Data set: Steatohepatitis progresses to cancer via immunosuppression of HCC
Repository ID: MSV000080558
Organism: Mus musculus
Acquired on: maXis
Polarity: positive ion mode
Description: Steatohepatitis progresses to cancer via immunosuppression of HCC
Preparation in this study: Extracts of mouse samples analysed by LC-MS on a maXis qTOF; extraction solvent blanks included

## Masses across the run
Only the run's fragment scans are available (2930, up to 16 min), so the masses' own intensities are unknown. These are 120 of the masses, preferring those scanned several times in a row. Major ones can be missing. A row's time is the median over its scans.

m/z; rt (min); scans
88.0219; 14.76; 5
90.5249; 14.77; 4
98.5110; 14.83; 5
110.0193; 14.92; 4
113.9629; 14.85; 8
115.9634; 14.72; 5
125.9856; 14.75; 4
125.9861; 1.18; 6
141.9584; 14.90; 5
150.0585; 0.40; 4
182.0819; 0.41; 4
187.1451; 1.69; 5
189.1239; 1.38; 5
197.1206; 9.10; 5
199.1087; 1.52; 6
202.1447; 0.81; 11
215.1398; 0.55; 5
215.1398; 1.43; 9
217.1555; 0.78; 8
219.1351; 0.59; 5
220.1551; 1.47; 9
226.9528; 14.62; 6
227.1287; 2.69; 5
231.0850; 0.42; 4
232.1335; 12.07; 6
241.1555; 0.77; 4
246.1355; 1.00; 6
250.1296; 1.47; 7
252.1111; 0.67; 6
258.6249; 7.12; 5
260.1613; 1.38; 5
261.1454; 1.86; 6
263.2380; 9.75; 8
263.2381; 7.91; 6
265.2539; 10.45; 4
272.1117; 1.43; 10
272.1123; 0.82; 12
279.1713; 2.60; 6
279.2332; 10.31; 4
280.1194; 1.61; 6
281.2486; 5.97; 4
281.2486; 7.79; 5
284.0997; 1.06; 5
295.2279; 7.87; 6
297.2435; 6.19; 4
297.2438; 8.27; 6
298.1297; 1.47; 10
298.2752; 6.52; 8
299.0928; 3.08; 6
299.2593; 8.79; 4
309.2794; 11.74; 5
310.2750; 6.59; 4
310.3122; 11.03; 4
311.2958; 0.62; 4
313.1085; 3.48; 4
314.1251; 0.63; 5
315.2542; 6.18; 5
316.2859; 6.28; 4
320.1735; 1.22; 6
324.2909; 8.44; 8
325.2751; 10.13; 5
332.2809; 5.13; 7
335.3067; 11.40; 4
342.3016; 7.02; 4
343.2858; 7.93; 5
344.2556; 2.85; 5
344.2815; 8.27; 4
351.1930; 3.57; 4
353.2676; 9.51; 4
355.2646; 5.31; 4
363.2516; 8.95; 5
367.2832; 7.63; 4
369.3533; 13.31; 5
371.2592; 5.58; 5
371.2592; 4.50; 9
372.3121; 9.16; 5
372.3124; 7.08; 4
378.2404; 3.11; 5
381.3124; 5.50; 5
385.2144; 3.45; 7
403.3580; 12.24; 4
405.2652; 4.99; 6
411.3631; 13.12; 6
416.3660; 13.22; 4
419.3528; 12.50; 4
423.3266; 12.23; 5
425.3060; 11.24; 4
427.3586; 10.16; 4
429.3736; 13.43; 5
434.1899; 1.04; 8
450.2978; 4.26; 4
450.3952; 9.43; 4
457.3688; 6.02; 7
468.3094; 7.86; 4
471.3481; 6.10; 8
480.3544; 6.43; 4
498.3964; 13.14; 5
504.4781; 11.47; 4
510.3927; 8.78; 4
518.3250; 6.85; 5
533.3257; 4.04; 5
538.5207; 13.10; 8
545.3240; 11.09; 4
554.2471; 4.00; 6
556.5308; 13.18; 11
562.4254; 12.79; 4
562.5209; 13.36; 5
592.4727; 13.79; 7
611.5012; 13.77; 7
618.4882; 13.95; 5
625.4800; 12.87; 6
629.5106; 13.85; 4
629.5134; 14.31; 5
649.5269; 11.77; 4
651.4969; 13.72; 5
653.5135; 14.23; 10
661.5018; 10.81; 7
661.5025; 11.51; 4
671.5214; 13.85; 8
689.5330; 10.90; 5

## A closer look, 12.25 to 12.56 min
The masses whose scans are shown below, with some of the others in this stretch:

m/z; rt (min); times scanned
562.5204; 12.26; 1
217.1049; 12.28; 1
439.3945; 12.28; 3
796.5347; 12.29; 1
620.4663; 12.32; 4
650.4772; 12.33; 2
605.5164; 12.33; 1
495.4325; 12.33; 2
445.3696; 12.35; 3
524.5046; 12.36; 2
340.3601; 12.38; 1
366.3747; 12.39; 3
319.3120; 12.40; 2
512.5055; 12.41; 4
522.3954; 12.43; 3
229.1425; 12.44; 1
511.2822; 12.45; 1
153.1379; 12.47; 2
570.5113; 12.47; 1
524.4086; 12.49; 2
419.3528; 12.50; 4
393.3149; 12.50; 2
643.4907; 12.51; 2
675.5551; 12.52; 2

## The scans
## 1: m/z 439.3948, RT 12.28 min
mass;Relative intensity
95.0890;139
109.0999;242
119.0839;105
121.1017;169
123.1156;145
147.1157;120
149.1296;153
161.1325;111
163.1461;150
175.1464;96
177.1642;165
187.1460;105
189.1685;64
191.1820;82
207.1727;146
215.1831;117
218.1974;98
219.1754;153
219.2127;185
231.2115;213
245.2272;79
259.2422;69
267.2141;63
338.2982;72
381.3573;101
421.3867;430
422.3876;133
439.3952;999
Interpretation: Ion formula C31H51O+; adduct and structure open. A better scan would help confirm this.

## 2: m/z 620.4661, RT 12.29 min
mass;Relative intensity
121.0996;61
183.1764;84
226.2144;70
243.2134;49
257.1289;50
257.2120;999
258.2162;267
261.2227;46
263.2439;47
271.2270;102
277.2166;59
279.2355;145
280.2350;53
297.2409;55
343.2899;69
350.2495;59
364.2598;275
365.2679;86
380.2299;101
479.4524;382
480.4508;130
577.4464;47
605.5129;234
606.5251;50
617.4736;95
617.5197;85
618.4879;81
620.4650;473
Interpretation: Ion C33H67NO7P+, likely [M+H]+ of C33H66NO7P; structure open. Confidence 0.96. Likely class: Glycerophospholipids.
Peak formulas, by exact mass: 620.4650 precursor; 364.2598 C18H39NO4P+; 297.2409 C18H33O3+; 277.2166 C18H29O2+; 271.2270 C16H31O3+; 257.2120 C15H29O3+; 257.1289 C13H22O3P+

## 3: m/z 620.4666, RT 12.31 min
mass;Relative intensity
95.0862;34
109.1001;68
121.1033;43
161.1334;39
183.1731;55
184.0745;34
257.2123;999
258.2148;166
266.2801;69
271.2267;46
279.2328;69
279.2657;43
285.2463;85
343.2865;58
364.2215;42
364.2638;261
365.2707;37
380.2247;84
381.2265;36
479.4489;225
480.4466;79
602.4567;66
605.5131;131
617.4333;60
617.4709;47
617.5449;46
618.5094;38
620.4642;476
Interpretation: Ion formula C33H67NO7P+; adduct and structure open. Confidence 1.00. Likely class: Glycerophospholipids.
Peak formulas, by exact mass: 620.4642 precursor; 602.4567 C33H65NO6P+ loss of H2O; 279.2328 C18H31O2+; 271.2267 C16H31O3+; 257.2123 C15H29O3+; 109.1001 C8H13+

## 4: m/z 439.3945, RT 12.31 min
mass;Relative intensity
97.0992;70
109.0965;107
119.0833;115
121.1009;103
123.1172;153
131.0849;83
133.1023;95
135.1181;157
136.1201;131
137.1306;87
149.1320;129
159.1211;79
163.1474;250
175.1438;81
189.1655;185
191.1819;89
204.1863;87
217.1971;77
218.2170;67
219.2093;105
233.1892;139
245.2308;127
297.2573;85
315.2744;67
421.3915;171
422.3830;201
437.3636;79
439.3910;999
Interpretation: Ion formula C31H51O+; adduct and structure open.

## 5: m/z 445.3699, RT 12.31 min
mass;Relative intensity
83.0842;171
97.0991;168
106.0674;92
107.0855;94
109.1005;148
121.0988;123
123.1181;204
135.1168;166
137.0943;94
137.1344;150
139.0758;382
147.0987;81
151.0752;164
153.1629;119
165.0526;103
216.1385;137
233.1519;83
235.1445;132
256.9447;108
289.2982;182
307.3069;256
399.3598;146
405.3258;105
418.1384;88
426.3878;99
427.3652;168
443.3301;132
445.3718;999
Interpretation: Small ions: 153.1629 C11H21+, 135.1168 C10H15+, 109.1005 C8H13+, 107.0855 C8H11+. No formula scored well. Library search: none.

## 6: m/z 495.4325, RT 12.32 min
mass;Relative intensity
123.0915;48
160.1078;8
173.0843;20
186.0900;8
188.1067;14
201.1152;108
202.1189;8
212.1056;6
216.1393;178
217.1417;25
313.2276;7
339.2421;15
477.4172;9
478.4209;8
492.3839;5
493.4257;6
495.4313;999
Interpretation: Tentative formulas, best first: C33H55N2O+ 0.88. Top candidate: [M+H]+ of C33H54N2O. Under C33H55N2O+: assigned ions: 477.4172 C33H53N2+, 339.2421 C22H31N2O+, 216.1393 C14H18NO+, 188.1067 C12H14NO+, 123.0915 C7H11N2+. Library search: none.

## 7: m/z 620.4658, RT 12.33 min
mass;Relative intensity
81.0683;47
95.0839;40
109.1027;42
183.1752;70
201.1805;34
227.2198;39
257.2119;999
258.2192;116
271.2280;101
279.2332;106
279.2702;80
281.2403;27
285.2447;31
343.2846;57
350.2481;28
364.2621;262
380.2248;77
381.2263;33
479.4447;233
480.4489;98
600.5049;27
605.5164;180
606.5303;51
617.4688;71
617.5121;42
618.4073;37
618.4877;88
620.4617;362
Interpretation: Ion C33H67NO7P+, likely [M+H]+ of C33H66NO7P; structure open. Confidence 0.97. Likely class: Glycerophospholipids.
Peak formulas, by exact mass: 620.4617 precursor; 479.4447 C31H59O3+; 364.2621 C18H39NO4P+; 343.2846 C20H39O4+; 279.2332 C18H31O2+; 271.2280 C16H31O3+; 257.2119 C15H29O3+; 183.1752 C12H23O+

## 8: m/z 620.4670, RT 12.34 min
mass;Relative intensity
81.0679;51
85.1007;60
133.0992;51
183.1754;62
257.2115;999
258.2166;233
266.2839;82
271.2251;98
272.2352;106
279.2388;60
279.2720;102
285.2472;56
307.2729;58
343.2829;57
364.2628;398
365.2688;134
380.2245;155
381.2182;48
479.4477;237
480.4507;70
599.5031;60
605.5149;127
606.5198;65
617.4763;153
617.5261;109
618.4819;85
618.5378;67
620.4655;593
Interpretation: Ion C33H67NO7P+, likely [M+H]+ of C33H66NO7P; structure open. Confidence 0.95. Likely class: Glycerophospholipids.
Peak formulas, by exact mass: 620.4655 precursor; 479.4477 C31H59O3+; 364.2628 C18H39NO4P+; 343.2829 C20H39O4+; 271.2251 C16H31O3+; 266.2839 C18H36N+; 257.2115 C15H29O3+; 85.1007 C6H13+

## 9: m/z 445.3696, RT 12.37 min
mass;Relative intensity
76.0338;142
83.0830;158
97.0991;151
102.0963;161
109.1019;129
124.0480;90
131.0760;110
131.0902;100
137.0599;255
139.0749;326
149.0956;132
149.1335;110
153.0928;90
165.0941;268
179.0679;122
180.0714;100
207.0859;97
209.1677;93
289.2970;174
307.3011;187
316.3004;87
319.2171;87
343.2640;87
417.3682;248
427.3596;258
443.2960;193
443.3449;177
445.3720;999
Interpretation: Small ions: 109.1019 C8H13+. No formula scored well. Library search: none.

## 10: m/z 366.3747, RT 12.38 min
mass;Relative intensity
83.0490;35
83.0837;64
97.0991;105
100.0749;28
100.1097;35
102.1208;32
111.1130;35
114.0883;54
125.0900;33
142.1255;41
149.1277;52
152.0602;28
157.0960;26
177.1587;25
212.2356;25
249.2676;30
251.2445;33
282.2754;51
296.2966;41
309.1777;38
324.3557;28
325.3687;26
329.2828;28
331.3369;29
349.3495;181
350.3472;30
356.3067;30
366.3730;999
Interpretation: Tentative composition C24H48NO+.

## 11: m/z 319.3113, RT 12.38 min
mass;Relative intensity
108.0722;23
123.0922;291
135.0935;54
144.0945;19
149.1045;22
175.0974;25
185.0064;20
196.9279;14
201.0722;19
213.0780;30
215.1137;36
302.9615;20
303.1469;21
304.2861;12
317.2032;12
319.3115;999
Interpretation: Tentatively N,N-dimethyl-1-tetradecylpyridin-1-ium-4-amine, CCCCCCCCCCCCCC[n+]1ccc(N(C)C)cc1 or a related isomer (C21H39N2, [M]+). A better scan would help confirm this. Confidence 0.67.
Peak formulas, by exact mass: 319.3115 precursor; 123.0922 C7H11N2+

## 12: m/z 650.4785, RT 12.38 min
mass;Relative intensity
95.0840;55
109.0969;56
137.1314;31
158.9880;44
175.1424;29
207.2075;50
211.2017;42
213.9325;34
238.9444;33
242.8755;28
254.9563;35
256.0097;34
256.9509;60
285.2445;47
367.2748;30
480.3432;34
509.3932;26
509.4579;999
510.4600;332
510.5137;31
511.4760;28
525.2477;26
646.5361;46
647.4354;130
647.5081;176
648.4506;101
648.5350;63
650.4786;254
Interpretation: Lipid: PE 29:0 (C34H68NO8P, [M+H]+).
Peak formulas, by exact mass: 650.4786 precursor; 509.4579 C32H61O4+

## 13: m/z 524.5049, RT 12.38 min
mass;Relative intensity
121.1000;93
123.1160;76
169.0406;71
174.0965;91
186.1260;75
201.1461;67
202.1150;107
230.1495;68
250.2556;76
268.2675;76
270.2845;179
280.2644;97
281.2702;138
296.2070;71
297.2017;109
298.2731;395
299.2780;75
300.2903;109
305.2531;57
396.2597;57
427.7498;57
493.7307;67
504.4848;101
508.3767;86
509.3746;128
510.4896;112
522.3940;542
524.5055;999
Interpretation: Tentative composition C33H66NO3+.

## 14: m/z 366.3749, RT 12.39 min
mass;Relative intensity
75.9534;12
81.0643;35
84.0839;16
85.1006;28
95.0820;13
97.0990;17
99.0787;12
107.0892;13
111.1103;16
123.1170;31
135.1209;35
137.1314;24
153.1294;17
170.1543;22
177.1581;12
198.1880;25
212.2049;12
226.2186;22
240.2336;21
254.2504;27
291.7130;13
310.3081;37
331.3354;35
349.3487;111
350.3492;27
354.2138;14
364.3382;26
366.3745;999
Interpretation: Tentative composition C24H48NO+.

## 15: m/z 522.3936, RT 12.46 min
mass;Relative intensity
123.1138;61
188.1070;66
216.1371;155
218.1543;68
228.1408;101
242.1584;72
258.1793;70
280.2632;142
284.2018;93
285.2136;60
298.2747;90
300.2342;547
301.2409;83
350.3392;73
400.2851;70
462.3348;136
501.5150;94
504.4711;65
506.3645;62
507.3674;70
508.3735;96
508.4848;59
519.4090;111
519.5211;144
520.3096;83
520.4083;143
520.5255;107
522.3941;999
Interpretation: No formula scored well. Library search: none.

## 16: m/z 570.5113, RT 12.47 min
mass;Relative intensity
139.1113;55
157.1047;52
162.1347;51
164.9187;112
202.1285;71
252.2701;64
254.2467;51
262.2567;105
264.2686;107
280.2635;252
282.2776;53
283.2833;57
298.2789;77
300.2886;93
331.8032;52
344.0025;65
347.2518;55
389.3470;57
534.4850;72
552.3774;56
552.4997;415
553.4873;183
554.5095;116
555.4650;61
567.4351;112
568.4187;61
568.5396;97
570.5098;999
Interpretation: Ion formula C34H68NO5+; adduct and structure open.

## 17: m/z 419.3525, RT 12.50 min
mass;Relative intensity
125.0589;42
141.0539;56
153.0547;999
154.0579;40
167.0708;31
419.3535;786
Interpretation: Ion C27H47O3+, likely [M+H]+ of C27H46O3; structure open. Confidence 0.91.
Chance of each structure for C27H46O3 [M+H]+: CCCCCCCCCCCCCCCCCCCCC1=CC(=O)C=C(OC)C1=O (in silico) (0.08); COc1c(O)cc(O)cc1CCC(C)CCCC(C)CCCC(C)CCC=C(C)C (0.04); other (0.88)
Peak formulas, by exact mass: 419.3535 precursor; 153.0547 C8H9O3+; 141.0539 C7H9O3+; 125.0589 C7H9O2+

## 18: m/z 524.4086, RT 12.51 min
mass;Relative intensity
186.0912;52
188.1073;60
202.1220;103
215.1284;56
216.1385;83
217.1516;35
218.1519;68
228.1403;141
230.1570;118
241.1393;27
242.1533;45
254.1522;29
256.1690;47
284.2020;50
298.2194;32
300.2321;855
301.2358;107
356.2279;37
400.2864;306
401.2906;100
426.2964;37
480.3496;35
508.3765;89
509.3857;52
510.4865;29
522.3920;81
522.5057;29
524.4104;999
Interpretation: Tentative composition C34H54NO3+. Confidence 0.63.
Peak formulas, by exact mass: 524.4104 precursor; 508.3765 C33H50NO3+ loss of CH4; 480.3496 C31H46NO3+ loss of C3H8; 400.2864 C25H38NO3+; 300.2321 C20H30NO+; 284.2020 C19H26NO+; 256.1690 C17H22NO+; 242.1533 C16H20NO+; 216.1385 C14H18NO+; 202.1220 C13H16NO+; 188.1073 C12H14NO+; 186.0912 C12H12NO+

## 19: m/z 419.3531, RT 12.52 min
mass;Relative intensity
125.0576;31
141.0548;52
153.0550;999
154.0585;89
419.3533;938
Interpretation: Ion C27H47O3+, likely [M+H]+ of C27H46O3; structure open. Confidence 0.91.
Chance of each structure for C27H46O3 [M+H]+: CCCCCCCCCCCCCCCCCCCCC1=CC(=O)C=C(OC)C1=O (in silico) (0.08); COc1c(O)cc(O)cc1CCC(C)CCCC(C)CCCC(C)CCC=C(C)C (0.04); other (0.88)
Peak formulas, by exact mass: 153.0550 C8H9O3+; 141.0548 C7H9O3+

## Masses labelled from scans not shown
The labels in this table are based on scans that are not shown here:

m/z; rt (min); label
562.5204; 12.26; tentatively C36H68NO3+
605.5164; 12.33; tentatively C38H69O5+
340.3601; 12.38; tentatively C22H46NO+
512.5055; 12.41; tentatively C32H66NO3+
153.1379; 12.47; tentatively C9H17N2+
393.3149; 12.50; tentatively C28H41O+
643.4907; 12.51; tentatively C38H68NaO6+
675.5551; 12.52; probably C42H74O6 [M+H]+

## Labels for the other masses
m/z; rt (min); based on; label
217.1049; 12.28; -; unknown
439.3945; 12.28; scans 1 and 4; probably C31H51O+
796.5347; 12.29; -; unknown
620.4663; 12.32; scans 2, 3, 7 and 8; probably C33H66NO7P [M+H]+
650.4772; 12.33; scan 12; PE 29:0, C34H68NO8P [M+H]+
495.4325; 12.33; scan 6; unknown
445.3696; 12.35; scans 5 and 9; unknown
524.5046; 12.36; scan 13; tentatively C33H66NO3+
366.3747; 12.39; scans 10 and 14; tentatively C24H48NO+
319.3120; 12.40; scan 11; tentatively N,N-dimethyl-1-tetradecylpyridin-1-ium-4-amine or an isomer, C21H39N2 [M]+, usually a lab contaminant
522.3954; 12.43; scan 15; unknown
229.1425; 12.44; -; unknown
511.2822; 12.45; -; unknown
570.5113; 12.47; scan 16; probably C34H68NO5+
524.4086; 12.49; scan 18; tentatively C34H54NO3+
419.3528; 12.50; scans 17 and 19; probably C27H46O3 [M+H]+